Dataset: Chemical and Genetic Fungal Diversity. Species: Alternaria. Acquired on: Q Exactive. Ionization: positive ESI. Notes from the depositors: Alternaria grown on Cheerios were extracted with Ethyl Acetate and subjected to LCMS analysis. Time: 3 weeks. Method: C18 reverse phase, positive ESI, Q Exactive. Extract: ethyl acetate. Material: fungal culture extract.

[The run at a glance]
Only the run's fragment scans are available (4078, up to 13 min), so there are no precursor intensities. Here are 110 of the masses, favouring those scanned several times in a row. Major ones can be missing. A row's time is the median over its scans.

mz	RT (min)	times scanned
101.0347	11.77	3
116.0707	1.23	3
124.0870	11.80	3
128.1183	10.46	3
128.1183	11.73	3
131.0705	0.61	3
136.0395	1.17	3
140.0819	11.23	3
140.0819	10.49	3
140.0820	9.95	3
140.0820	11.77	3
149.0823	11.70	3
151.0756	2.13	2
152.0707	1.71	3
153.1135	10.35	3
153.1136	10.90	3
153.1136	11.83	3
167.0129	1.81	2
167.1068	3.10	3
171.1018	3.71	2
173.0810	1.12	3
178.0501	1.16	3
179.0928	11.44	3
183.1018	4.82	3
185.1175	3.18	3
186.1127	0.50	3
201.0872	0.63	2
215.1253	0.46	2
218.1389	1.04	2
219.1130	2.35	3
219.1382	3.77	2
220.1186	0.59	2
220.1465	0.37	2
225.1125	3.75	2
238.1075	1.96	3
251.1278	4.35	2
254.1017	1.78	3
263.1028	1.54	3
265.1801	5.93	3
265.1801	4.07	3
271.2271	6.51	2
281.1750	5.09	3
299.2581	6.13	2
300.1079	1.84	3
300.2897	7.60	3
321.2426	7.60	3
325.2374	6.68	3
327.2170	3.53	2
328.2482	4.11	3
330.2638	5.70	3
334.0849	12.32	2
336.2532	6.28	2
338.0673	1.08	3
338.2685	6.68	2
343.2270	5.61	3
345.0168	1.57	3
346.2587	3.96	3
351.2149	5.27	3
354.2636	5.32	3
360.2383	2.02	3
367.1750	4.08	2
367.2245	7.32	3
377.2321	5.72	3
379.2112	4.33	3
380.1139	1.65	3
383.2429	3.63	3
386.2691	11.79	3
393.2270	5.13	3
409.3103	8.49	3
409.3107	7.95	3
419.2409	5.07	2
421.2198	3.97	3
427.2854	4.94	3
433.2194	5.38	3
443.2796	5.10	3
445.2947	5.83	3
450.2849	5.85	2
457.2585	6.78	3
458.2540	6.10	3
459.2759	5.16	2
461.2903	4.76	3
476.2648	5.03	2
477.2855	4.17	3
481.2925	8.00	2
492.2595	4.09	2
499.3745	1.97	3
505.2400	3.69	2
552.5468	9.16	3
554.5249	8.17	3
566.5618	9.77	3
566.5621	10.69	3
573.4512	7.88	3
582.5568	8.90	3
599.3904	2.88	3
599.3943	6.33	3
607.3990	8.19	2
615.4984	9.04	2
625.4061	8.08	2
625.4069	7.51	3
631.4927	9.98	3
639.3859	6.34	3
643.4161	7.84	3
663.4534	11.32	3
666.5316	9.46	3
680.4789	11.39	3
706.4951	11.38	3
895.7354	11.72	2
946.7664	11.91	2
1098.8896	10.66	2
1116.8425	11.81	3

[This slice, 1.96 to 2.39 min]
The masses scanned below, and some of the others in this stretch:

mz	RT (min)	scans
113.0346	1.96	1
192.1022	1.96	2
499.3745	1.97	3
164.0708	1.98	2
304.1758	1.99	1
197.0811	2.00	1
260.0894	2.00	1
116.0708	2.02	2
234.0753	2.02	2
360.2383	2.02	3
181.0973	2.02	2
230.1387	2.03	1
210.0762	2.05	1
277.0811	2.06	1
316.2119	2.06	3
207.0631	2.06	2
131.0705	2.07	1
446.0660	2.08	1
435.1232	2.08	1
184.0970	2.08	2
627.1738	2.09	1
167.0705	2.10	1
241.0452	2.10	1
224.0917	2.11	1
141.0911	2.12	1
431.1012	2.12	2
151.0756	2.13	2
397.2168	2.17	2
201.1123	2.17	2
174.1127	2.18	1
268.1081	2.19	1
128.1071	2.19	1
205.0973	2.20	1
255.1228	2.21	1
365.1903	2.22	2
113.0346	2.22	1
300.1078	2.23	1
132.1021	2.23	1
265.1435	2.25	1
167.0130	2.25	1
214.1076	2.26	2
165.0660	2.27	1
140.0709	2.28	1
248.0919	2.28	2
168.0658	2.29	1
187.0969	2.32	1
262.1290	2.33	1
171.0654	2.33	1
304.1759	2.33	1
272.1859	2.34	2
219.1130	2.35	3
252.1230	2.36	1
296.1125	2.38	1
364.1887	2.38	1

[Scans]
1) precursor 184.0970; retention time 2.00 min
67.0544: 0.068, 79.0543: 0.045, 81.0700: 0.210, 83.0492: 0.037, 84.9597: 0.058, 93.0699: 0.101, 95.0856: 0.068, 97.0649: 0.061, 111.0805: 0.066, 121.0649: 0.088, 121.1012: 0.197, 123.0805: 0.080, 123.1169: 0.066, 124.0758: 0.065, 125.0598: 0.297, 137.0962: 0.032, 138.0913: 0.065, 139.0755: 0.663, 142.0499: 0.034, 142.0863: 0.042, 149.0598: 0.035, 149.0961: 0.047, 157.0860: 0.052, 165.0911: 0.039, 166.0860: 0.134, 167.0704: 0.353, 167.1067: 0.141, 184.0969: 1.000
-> The ion is C9H14NO3+.
Annotated peaks:
67.0544: C5H7+ loss of C4H7NO3
79.0543: C6H7+ loss of C3H7NO3
81.0700: C6H9+ loss of C3H5NO3
83.0492: C5H7O+ loss of C4H7NO2
93.0699: C7H9+ loss of C2H5NO3
95.0856: C7H11+ loss of C2H3NO3
97.0649: C6H9O+ loss of C3H5NO2
111.0805: C7H11O+ loss of C2H3NO2
121.0649: C8H9O+ loss of CH5NO2
123.0805: C8H11O+ loss of CH3NO2
124.0758: C7H10NO+ loss of C2H4O2
125.0598: C7H9O2+ loss of C2H5NO
138.0913: C8H12NO+ loss of CH2O2
139.0755: C8H11O2+ loss of CH3NO
142.0499: C6H8NO3+ loss of C3H6
142.0863: C7H12NO2+ loss of C2H2O
149.0598: C9H9O2+ loss of H2O + NH3
157.0860: C8H13O3+ loss of HCN
166.0860: C9H12NO2+ loss of H2O
167.0704: C9H11O3+ loss of NH3
184.0969: C9H14NO3+ precursor

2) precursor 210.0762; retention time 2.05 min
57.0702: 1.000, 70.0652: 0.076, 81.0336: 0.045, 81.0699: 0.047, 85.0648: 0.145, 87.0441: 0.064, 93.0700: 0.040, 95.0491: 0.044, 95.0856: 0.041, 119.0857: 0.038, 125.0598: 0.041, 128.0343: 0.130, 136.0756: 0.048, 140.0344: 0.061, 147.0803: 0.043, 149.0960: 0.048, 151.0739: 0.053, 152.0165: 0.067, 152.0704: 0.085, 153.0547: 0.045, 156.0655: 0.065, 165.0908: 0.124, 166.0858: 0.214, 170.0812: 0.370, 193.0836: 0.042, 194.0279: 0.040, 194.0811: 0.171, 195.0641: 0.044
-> Ion formula probably C10H12NO4+.
Annotated peaks:
57.0702: C4H9+ loss of C6H3NO4
70.0652: C4H8N+ loss of C6H4O4
81.0336: C5H5O+ loss of C5H7NO3
81.0699: C6H9+ loss of C4H3NO4
85.0648: C5H9O+ loss of C5H3NO3
87.0441: C4H7O2+ loss of C6H5NO2
95.0491: C6H7O+ loss of C4H5NO3
95.0856: C7H11+ loss of C3HNO4
125.0598: C7H9O2+ loss of C3H3NO2
128.0343: C5H6NO3+ loss of C5H6O
136.0756: C8H10NO+ loss of C2H2O3
140.0344: C6H6NO3+ loss of C4H6O
152.0704: C8H10NO2+ loss of C2H2O2
153.0547: C8H9O3+ loss of C2H3NO
156.0655: C7H10NO3+ loss of C3H2O
166.0858: C9H12NO2+ loss of CO2

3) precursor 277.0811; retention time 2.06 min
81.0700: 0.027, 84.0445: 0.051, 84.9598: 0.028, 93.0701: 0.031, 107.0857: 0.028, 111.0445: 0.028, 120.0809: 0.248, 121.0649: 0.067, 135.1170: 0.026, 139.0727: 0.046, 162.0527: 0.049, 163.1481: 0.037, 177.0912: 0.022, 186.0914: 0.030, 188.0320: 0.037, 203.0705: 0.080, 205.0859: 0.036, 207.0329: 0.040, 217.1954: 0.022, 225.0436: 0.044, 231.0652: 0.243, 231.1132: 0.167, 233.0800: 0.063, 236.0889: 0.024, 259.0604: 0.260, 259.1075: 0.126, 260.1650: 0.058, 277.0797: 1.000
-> By mass alone: 121.0649 C8H9O+, 120.0809 C8H10N+, 111.0445 C6H7O2+, 107.0857 C8H11+, 93.0701 C7H9+, 84.0445 C4H6NO+, 81.0700 C6H9+. Formula: undetermined. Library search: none.

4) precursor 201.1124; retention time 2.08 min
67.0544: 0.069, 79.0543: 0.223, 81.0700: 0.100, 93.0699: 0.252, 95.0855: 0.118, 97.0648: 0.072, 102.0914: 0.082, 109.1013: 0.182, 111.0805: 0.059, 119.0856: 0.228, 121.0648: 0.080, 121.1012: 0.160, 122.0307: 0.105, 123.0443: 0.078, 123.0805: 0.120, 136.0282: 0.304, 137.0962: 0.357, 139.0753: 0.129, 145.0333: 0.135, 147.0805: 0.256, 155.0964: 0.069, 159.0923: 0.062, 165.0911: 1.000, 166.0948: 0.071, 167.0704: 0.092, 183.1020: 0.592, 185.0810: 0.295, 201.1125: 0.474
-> The ion is C10H17O4+.
Annotated peaks:
67.0544: C5H7+ loss of C5H10O4
79.0543: C6H7+ loss of C4H10O4
81.0700: C6H9+ loss of C4H8O4
93.0699: C7H9+ loss of C3H8O4
95.0855: C7H11+ loss of C3H6O4
97.0648: C6H9O+ loss of C4H8O3
109.1013: C8H13+ loss of C2H4O4
111.0805: C7H11O+ loss of C3H6O3
119.0856: C9H11+
121.0648: C8H9O+
123.0443: C7H7O2+
123.0805: C8H11O+ loss of C2H6O3
137.0962: C9H13O+ loss of CH2O2 + H2O
139.0753: C8H11O2+ loss of C2H6O2
147.0805: C10H11O+ loss of 3 H2O
165.0911: C10H13O2+ loss of 2 H2O
167.0704: C9H11O3+
183.1020: C10H15O3+ loss of H2O
185.0810: C9H13O4+ loss of CH4
201.1125: C10H17O4+ precursor

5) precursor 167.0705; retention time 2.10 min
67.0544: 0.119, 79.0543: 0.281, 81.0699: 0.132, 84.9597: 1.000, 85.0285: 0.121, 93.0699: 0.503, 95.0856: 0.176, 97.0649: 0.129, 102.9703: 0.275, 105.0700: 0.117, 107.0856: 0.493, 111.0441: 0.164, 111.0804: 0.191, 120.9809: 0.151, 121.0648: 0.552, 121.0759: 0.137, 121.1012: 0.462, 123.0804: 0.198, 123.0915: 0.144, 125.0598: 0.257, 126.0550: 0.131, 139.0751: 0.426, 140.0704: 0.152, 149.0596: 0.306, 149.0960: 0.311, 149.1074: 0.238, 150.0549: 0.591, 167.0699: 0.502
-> The ion is C9H11O3+.
Annotated peaks:
67.0544: C5H7+ loss of C4H4O3
79.0543: C6H7+ loss of C3H4O3
81.0699: C6H9+ loss of C3H2O3
85.0285: C4H5O2+ loss of C5H6O
93.0699: C7H9+ loss of C2H2O3
95.0856: C7H11+ loss of C2O3
97.0649: C6H9O+ loss of C3H2O2
105.0700: C8H9+ loss of CH2O3
111.0441: C6H7O2+ loss of C3H4O
111.0804: C7H11O+ loss of C2O2
121.0648: C8H9O+ loss of CH2O2
123.0804: C8H11O+ loss of CO2
125.0598: C7H9O2+ loss of C2H2O
139.0751: C8H11O2+ loss of CO
149.0596: C9H9O2+ loss of H2O
167.0699: C9H11O3+ precursor

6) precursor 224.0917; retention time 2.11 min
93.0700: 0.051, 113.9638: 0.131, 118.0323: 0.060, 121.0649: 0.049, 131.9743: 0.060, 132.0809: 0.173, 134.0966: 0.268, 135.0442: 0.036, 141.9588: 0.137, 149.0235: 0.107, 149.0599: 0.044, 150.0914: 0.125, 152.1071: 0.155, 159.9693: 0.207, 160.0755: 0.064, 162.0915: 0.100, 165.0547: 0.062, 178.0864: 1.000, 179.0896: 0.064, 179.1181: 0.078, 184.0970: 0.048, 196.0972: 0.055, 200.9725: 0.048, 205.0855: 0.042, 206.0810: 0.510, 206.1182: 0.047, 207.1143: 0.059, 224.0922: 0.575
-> Ion C11H14NO4+, likely [M+H]+ of C11H13NO4; structure open.
Annotated peaks:
93.0700: C7H9+ loss of C4H5NO4
121.0649: C8H9O+ loss of C3H5NO3
132.0809: C9H10N+ loss of C2H4O4
134.0966: C9H12N+ loss of C2H2O4
149.0235: C8H5O3+ loss of C3H9NO
149.0599: C9H9O2+ loss of C2H5NO2
150.0914: C9H12NO+ loss of C2H2O3
152.1071: C9H14NO+ loss of C2O3
160.0755: C10H10NO+ loss of CH2O2 + H2O
162.0915: C10H12NO+ loss of CH2O3
165.0547: C9H9O3+ loss of C2H5NO
178.0864: C10H12NO2+ loss of CH2O2
196.0972: C10H14NO3+ loss of CO
206.0810: C11H12NO3+ loss of H2O
224.0922: C11H14NO4+ precursor

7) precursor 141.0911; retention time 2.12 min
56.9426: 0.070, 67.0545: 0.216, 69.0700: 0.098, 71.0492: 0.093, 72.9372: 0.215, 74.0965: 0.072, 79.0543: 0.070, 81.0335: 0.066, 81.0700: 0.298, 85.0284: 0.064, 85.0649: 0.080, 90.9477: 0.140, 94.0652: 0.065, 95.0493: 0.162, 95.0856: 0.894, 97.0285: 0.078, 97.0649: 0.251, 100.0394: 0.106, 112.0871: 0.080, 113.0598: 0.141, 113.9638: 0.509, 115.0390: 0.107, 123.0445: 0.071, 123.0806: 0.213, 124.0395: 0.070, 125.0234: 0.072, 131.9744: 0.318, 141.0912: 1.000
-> The ion is C8H13O2+.
Annotated peaks:
67.0545: C5H7+ loss of C3H6O2
69.0700: C5H9+ loss of C3H4O2
71.0492: C4H7O+ loss of C4H6O
79.0543: C6H7+ loss of C2H6O2
81.0335: C5H5O+ loss of C3H8O
81.0700: C6H9+ loss of C2H4O2
85.0284: C4H5O2+ loss of C4H8
85.0649: C5H9O+ loss of C3H4O
95.0493: C6H7O+ loss of C2H6O
95.0856: C7H11+ loss of CH2O2
97.0285: C5H5O2+ loss of C3H8
97.0649: C6H9O+ loss of C2H4O
113.0598: C6H9O2+ loss of C2H4
123.0806: C8H11O+ loss of H2O
141.0912: C8H13O2+ precursor

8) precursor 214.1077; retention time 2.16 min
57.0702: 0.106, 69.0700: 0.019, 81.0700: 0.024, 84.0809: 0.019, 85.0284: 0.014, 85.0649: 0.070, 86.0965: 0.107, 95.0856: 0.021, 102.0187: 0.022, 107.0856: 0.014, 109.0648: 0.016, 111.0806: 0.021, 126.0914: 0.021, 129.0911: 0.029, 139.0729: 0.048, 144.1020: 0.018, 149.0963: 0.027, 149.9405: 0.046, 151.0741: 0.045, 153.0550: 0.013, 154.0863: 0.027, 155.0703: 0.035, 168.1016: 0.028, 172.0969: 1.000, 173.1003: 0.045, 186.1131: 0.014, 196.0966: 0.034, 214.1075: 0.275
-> The ion is C10H16NO4+.
Annotated peaks:
57.0702: C4H9+ loss of C6H7NO4
85.0649: C5H9O+ loss of C5H7NO3
86.0965: C5H12N+ loss of C5H4O4
172.0969: C8H14NO3+ loss of C2H2O
214.1075: C10H16NO4+ precursor

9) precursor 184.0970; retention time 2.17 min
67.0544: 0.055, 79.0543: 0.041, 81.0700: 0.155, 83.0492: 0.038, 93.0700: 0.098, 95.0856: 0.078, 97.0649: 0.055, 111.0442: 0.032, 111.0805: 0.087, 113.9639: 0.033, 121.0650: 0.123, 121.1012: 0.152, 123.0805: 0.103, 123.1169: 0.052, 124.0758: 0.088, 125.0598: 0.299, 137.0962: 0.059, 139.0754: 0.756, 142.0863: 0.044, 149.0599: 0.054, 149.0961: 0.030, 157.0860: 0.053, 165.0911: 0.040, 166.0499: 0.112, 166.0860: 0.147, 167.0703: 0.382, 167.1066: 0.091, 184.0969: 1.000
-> Ion C9H14NO3+, likely [M+H]+ of C9H13NO3; structure open.
Candidates for C9H13NO3 [M+H]+, with the chance of each:
20% 3-Aipta, CC(=O)C1=C(O)C(C(C)C)NC1=O
80% something else
Annotated peaks:
67.0544: C5H7+ loss of C4H7NO3
79.0543: C6H7+ loss of C3H7NO3
81.0700: C6H9+ loss of C3H5NO3
83.0492: C5H7O+ loss of C4H7NO2
93.0700: C7H9+ loss of C2H5NO3
95.0856: C7H11+ loss of C2H3NO3
97.0649: C6H9O+ loss of C3H5NO2
111.0442: C6H7O2+ loss of C3H7NO
111.0805: C7H11O+ loss of C2H3NO2
121.0650: C8H9O+ loss of CH5NO2
123.0805: C8H11O+ loss of CH3NO2
124.0758: C7H10NO+ loss of C2H4O2
125.0598: C7H9O2+ loss of C2H5NO
139.0754: C8H11O2+ loss of CH3NO
142.0863: C7H12NO2+ loss of C2H2O
149.0599: C9H9O2+ loss of H2O + NH3
157.0860: C8H13O3+ loss of HCN
166.0860: C9H12NO2+ loss of H2O
167.0703: C9H11O3+ loss of NH3
184.0969: C9H14NO3+ precursor

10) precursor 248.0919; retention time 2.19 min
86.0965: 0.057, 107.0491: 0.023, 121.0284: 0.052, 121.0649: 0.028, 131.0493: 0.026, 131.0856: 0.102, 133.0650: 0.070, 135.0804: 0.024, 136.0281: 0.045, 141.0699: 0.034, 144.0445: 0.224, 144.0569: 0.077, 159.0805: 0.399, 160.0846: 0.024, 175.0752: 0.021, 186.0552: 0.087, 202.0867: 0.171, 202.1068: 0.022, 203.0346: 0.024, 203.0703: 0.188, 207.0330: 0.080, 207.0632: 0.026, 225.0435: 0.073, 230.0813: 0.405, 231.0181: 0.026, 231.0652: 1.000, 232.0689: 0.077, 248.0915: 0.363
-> The ion is C13H14NO4+.
Annotated peaks:
121.0284: C7H5O2+ loss of C6H9NO2
131.0856: C10H11+ loss of C3H3NO4
133.0650: C9H9O+ loss of C4H5NO3
144.0445: C9H6NO+ loss of C4H8O3
159.0805: C11H11O+ loss of C2H3NO3
186.0552: C11H8NO2+ loss of C2H6O2
202.0867: C12H12NO2+ loss of CH2O2
203.0703: C12H11O3+ loss of CH3NO
230.0813: C13H12NO3+ loss of H2O
231.0652: C13H11O4+ loss of NH3
248.0915: C13H14NO4+ precursor

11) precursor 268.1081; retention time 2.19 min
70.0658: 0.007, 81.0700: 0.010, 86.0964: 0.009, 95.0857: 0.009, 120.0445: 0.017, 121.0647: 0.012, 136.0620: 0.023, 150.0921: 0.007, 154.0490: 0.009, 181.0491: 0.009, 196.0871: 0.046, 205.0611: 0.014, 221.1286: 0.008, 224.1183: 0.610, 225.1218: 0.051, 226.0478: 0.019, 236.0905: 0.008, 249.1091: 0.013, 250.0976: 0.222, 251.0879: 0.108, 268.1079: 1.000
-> Ion C15H14N3O2+, likely [M+H]+ of C15H13N3O2; structure open.
Annotated peaks:
196.0871: C12H10N3+ loss of C3H4O2
224.1183: C14H14N3+ loss of CO2
250.0976: C15H12N3O+ loss of H2O
268.1079: C15H14N3O2+ precursor

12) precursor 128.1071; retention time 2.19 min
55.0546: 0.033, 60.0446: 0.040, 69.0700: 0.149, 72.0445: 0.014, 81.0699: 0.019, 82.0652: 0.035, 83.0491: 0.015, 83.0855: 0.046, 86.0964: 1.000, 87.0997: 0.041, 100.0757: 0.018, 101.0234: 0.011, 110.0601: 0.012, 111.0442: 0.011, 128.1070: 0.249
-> The ion is C7H14NO+.
Candidates, with the chance of each:
24% 3-Amino-5-methylhexanoic acid, CC(C)CC(N)CC(=O)O as [M+H-H2O]+
5% 4-butylazetidin-2-one, CCCCC1CC(=O)N1 as [M+H]+
4% 3-Amino-4-methylhexanoic acid, CCC(C)C(N)CC(=O)O as [M+H-H2O]+
3% 4-(2-methylpropyl)azetidin-2-one, CC(C)CC1CC(=O)N1 as [M+H]+
64% something else
Annotated peaks:
60.0446: C2H6NO+ loss of C5H8
69.0700: C5H9+ loss of C2H5NO
83.0855: C6H11+ loss of CH3NO
86.0964: C5H12N+ loss of C2H2O
128.1070: C7H14NO+ precursor

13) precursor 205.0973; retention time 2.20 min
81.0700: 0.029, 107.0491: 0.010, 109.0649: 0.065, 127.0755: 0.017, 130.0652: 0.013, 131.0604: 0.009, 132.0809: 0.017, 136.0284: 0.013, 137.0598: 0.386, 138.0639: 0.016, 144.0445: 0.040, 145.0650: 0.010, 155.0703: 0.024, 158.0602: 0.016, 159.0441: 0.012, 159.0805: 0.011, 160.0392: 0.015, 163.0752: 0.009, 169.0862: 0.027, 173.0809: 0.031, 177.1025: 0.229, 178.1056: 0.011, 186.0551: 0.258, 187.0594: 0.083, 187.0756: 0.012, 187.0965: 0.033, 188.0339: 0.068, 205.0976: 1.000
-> Ion formula probably C11H13N2O2+.
Annotated peaks:
81.0700: C6H9+ loss of C5H4N2O2
109.0649: C7H9O+ loss of C4H4N2O
127.0755: C7H11O2+ loss of C4H2N2
132.0809: C9H10N+ loss of C2H3NO2
137.0598: C8H9O2+ loss of C3H4N2
144.0445: C9H6NO+ loss of C2H7NO
158.0602: C10H8NO+ loss of CH5NO
177.1025: C10H13N2O+ loss of CO
205.0976: C11H13N2O2+ precursor

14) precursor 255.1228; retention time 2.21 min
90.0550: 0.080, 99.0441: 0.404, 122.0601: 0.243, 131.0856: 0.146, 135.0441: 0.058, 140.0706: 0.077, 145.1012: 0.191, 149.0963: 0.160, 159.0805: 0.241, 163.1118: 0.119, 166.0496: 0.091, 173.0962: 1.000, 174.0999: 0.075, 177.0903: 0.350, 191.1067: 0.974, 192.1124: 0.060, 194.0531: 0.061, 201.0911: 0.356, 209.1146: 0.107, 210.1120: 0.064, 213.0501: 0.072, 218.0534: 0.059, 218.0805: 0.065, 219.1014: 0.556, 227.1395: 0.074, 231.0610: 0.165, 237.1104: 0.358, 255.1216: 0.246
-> Ion C13H19O5+, likely [M+H]+ of C13H18O5; structure open.
Annotated peaks:
99.0441: C5H7O2+ loss of C8H12O3
131.0856: C10H11+ loss of C3H8O5
135.0441: C8H7O2+ loss of C5H12O3
145.1012: C11H13+ loss of C2H6O5
149.0963: C10H13O+ loss of C3H6O4
159.0805: C11H11O+
163.1118: C11H15O+ loss of C2H4O4
173.0962: C12H13O+
177.0903: C11H13O2+ loss of C2H6O3
191.1067: C12H15O2+ loss of CH2O2 + H2O
201.0911: C13H13O2+ loss of 3 H2O
219.1014: C13H15O3+ loss of 2 H2O
255.1216: C13H19O5+ precursor

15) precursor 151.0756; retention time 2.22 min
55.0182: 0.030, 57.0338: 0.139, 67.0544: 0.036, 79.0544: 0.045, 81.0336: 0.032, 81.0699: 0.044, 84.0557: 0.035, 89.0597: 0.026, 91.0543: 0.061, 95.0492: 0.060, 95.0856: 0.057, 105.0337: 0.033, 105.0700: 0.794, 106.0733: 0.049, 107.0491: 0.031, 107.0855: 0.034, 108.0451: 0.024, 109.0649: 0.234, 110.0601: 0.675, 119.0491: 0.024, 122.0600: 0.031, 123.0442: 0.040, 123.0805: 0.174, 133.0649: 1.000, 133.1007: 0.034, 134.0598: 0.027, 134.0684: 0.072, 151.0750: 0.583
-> The ion is C9H11O2+.
Annotated peaks:
57.0338: C3H5O+ loss of C6H6O
79.0544: C6H7+ loss of C3H4O2
81.0699: C6H9+ loss of C3H2O2
91.0543: C7H7+ loss of C2H4O2
95.0492: C6H7O+ loss of C3H4O
95.0856: C7H11+ loss of C2O2
105.0700: C8H9+ loss of CH2O2
109.0649: C7H9O+ loss of C2H2O
123.0442: C7H7O2+ loss of C2H4
123.0805: C8H11O+ loss of CO
133.0649: C9H9O+ loss of H2O
151.0750: C9H11O2+ precursor

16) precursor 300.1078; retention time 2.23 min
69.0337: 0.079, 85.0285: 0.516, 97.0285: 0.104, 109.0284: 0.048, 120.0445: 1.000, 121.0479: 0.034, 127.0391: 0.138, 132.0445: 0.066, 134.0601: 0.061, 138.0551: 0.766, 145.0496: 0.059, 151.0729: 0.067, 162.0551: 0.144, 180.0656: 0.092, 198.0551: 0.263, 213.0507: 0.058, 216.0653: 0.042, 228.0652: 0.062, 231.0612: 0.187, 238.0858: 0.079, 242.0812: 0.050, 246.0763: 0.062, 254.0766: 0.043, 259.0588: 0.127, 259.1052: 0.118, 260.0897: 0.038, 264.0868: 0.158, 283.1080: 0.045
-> Ion C13H18NO7+, likely [M+H]+ of C13H17NO7; structure open.
Candidates for C13H17NO7 [M+H]+, with the chance of each:
36% O=C(O)c1ccccc1NC1OC(CO)C(O)C(O)C1O
5% anthraniloyl-O-glucose, Nc1ccccc1C(=O)OC1OC(CO)C(O)C(O)C1O
59% something else
Annotated peaks:
69.0337: C4H5O+
85.0285: C4H5O2+
97.0285: C5H5O2+
109.0284: C6H5O2+ loss of C7H13NO5
120.0445: C7H6NO+ loss of C6H12O6
127.0391: C6H7O3+ loss of C7H11NO4
132.0445: C8H6NO+ loss of C5H12O6
134.0601: C8H8NO+ loss of C5H10O6
138.0551: C7H8NO2+ loss of C6H10O5
145.0496: C6H9O4+ loss of C7H9NO3
162.0551: C9H8NO2+ loss of C4H10O5
180.0656: C9H10NO3+ loss of C4H8O4
198.0551: C12H8NO2+
216.0653: C12H10NO3+
228.0652: C13H10NO3+
246.0763: C13H12NO4+ loss of 3 H2O
259.1052: C11H17NO6+•
264.0868: C13H14NO5+ loss of 2 H2O

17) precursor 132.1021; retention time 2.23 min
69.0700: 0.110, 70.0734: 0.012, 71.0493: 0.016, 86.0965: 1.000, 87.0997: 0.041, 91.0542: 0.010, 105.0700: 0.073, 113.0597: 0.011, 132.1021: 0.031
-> Ion C6H14NO2+, likely [M+H]+ of C6H13NO2; structure open. Likely class: Carboxylic acids and derivatives.
Candidates for C6H13NO2 [M+H]+, with the chance of each:
15% Leucine, CC(C)CC(N)C(=O)O
5% Isoleucine, CCC(C)C(N)C(=O)O
80% something else
Annotated peaks:
69.0700: C5H9+ loss of CH5NO2
86.0965: C5H12N+ loss of CH2O2
132.1021: C6H14NO2+ precursor

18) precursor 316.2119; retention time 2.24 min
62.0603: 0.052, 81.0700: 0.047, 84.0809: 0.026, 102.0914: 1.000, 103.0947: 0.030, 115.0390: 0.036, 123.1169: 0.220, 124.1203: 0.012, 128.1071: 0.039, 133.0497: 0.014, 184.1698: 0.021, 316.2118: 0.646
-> Ion C16H30NO5+, likely [M+H]+ of C16H29NO5; structure open. Likely class: Fatty Acyls.
Candidates for C16H29NO5 [M+H]+, with the chance of each:
11% COC(=O)CCC(=O)OCCN1C(C)(C)CC(O)CC1(C)C
3% CC1(C)CC(OC(=O)CCCC(=O)O)CC(C)(C)N1CCO (in silico)
3% COC(=O)CCC(=O)OC1CC(C)(C)N(CCO)C(C)(C)C1 (in silico)
83% something else
Annotated peaks:
62.0603: C2H8NO+
81.0700: C6H9+
102.0914: C5H12NO+
123.1169: C9H15+ loss of C7H15NO5
316.2118: C16H30NO5+ precursor

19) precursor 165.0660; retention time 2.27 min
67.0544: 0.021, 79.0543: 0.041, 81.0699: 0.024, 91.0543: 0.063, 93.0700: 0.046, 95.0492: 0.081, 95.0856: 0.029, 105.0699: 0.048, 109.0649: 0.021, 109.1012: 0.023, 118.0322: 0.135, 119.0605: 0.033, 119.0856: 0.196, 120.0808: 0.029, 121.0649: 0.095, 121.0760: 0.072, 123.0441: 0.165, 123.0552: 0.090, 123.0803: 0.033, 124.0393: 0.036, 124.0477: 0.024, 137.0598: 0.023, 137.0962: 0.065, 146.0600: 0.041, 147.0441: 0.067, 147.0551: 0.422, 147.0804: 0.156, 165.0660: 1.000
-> Ion C8H9N2O2+, likely [M+H]+ of C8H8N2O2; structure open.
Annotated peaks:
67.0544: C5H7+ loss of C3H2N2O2
79.0543: C6H7+ loss of C2H2N2O2
81.0699: C6H9+ loss of C2N2O2
91.0543: C7H7+ loss of CH2N2O2
93.0700: C7H9+ loss of CN2O2
95.0492: C6H7O+ loss of C2H2N2O
109.0649: C7H9O+ loss of CN2O
119.0605: C7H7N2+ loss of CH2O2
121.0760: C7H9N2+ loss of CO2
123.0441: C7H7O2+ loss of CH2N2
123.0552: C6H7N2O+ loss of C2H2O
124.0393: C6H6NO2+ loss of C2H3N
147.0551: C8H7N2O+ loss of H2O
165.0660: C8H9N2O2+ precursor

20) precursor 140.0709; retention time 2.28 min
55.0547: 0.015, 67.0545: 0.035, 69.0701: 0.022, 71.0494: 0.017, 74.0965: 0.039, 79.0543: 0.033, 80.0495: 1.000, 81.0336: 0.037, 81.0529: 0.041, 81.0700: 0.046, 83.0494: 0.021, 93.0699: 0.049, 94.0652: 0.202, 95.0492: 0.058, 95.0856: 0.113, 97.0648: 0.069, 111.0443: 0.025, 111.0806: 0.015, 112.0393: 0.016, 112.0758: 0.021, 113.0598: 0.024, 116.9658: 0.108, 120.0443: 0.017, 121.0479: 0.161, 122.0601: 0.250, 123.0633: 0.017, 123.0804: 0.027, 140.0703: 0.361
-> Ion C7H10NO2+, likely [M+H]+ of C7H9NO2; structure open.
Annotated peaks:
80.0495: C5H6N+ loss of C2H4O2
81.0700: C6H9+ loss of CHNO2
94.0652: C6H8N+ loss of CH2O2
95.0492: C6H7O+ loss of CH3NO
97.0648: C6H9O+ loss of HNCO
122.0601: C7H8NO+ loss of H2O
140.0703: C7H10NO2+ precursor

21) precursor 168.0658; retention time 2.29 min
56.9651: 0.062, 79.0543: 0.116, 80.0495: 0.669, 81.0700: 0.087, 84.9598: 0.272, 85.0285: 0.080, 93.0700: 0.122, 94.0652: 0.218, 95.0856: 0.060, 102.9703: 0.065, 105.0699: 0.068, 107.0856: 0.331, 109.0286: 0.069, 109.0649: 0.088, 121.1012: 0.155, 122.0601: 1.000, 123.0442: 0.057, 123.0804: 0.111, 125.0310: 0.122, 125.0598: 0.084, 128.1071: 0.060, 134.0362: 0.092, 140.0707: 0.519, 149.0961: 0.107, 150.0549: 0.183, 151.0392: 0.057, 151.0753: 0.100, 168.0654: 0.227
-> Ion C8H10NO3+, likely [M+H]+ of C8H9NO3; structure open.
Annotated peaks:
79.0543: C6H7+ loss of C2H3NO3
80.0495: C5H6N+ loss of C3H4O3
81.0700: C6H9+ loss of C2HNO3
85.0285: C4H5O2+ loss of C4H5NO
93.0700: C7H9+ loss of CHNO3
94.0652: C6H8N+ loss of C2H2O3
109.0286: C6H5O2+ loss of C2H5NO
109.0649: C7H9O+ loss of CHNO2
122.0601: C7H8NO+ loss of CH2O2
123.0442: C7H7O2+ loss of CH3NO
125.0598: C7H9O2+ loss of HNCO
140.0707: C7H10NO2+ loss of CO
150.0549: C8H8NO2+ loss of H2O
151.0392: C8H7O3+ loss of NH3
168.0654: C8H10NO3+ precursor

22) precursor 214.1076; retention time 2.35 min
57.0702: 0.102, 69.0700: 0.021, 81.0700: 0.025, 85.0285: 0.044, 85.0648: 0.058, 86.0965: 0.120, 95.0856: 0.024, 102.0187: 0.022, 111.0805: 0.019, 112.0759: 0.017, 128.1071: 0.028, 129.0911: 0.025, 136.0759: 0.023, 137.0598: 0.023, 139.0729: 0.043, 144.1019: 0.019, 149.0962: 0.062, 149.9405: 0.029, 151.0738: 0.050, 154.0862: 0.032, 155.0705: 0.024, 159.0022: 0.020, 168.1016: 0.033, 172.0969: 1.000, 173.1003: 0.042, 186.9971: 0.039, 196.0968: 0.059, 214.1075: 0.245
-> Ion C10H16NO4+, likely [M+H]+ of C10H15NO4; structure open.
Annotated peaks:
57.0702: C4H9+ loss of C6H7NO4
85.0285: C4H5O2+ loss of C6H11NO2
85.0648: C5H9O+ loss of C5H7NO3
86.0965: C5H12N+ loss of C5H4O4
172.0969: C8H14NO3+ loss of C2H2O
196.0968: C10H14NO3+ loss of H2O
214.1075: C10H16NO4+ precursor

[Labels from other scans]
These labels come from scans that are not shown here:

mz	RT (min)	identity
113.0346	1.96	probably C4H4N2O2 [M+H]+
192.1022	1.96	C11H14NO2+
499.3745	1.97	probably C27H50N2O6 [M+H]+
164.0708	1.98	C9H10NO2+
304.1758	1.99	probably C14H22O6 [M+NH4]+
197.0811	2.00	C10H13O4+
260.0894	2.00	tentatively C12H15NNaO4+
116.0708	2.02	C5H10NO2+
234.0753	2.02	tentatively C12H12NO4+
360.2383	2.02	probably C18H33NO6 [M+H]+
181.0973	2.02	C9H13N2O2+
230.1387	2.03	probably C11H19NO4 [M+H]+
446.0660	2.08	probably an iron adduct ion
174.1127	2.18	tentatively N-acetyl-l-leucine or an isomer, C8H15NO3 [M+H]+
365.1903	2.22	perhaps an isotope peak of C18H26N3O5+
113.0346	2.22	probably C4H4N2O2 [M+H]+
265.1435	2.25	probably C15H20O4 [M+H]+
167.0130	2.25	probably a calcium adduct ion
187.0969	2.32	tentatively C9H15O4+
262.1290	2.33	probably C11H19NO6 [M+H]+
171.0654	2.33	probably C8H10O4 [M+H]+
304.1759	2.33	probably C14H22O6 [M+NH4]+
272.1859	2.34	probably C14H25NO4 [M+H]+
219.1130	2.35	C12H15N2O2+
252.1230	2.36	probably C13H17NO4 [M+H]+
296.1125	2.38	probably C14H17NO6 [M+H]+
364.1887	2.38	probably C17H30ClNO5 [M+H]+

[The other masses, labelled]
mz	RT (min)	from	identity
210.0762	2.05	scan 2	tentatively C10H12NO4+
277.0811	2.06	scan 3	unknown
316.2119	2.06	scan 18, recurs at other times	probably C16H29NO5 [M+H]+ (perhaps background, or a peak's tail)
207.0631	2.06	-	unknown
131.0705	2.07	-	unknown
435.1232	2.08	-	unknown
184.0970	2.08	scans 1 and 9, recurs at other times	probably C9H13NO3 [M+H]+ (perhaps background, or a peak's tail)
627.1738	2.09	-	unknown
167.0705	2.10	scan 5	C9H11O3+
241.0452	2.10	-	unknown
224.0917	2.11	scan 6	probably C11H13NO4 [M+H]+
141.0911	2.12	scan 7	C8H13O2+
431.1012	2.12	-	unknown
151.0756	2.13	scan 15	C9H11O2+
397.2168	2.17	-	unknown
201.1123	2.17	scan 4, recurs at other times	C10H17O4+ (perhaps background, or a peak's tail)
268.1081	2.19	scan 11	probably C15H13N3O2 [M+H]+
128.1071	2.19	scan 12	C7H14NO+
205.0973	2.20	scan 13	tentatively C11H13N2O2+
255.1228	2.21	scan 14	probably C13H18O5 [M+H]+
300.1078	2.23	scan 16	probably C13H17NO7 [M+H]+
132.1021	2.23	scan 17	probably C6H13NO2 [M+H]+
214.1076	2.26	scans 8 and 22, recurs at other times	probably C10H15NO4 [M+H]+ (perhaps background, or a peak's tail)
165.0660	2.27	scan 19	probably C8H8N2O2 [M+H]+
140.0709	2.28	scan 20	probably C7H9NO2 [M+H]+
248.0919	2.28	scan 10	C13H14NO4+
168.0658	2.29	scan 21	probably C8H9NO3 [M+H]+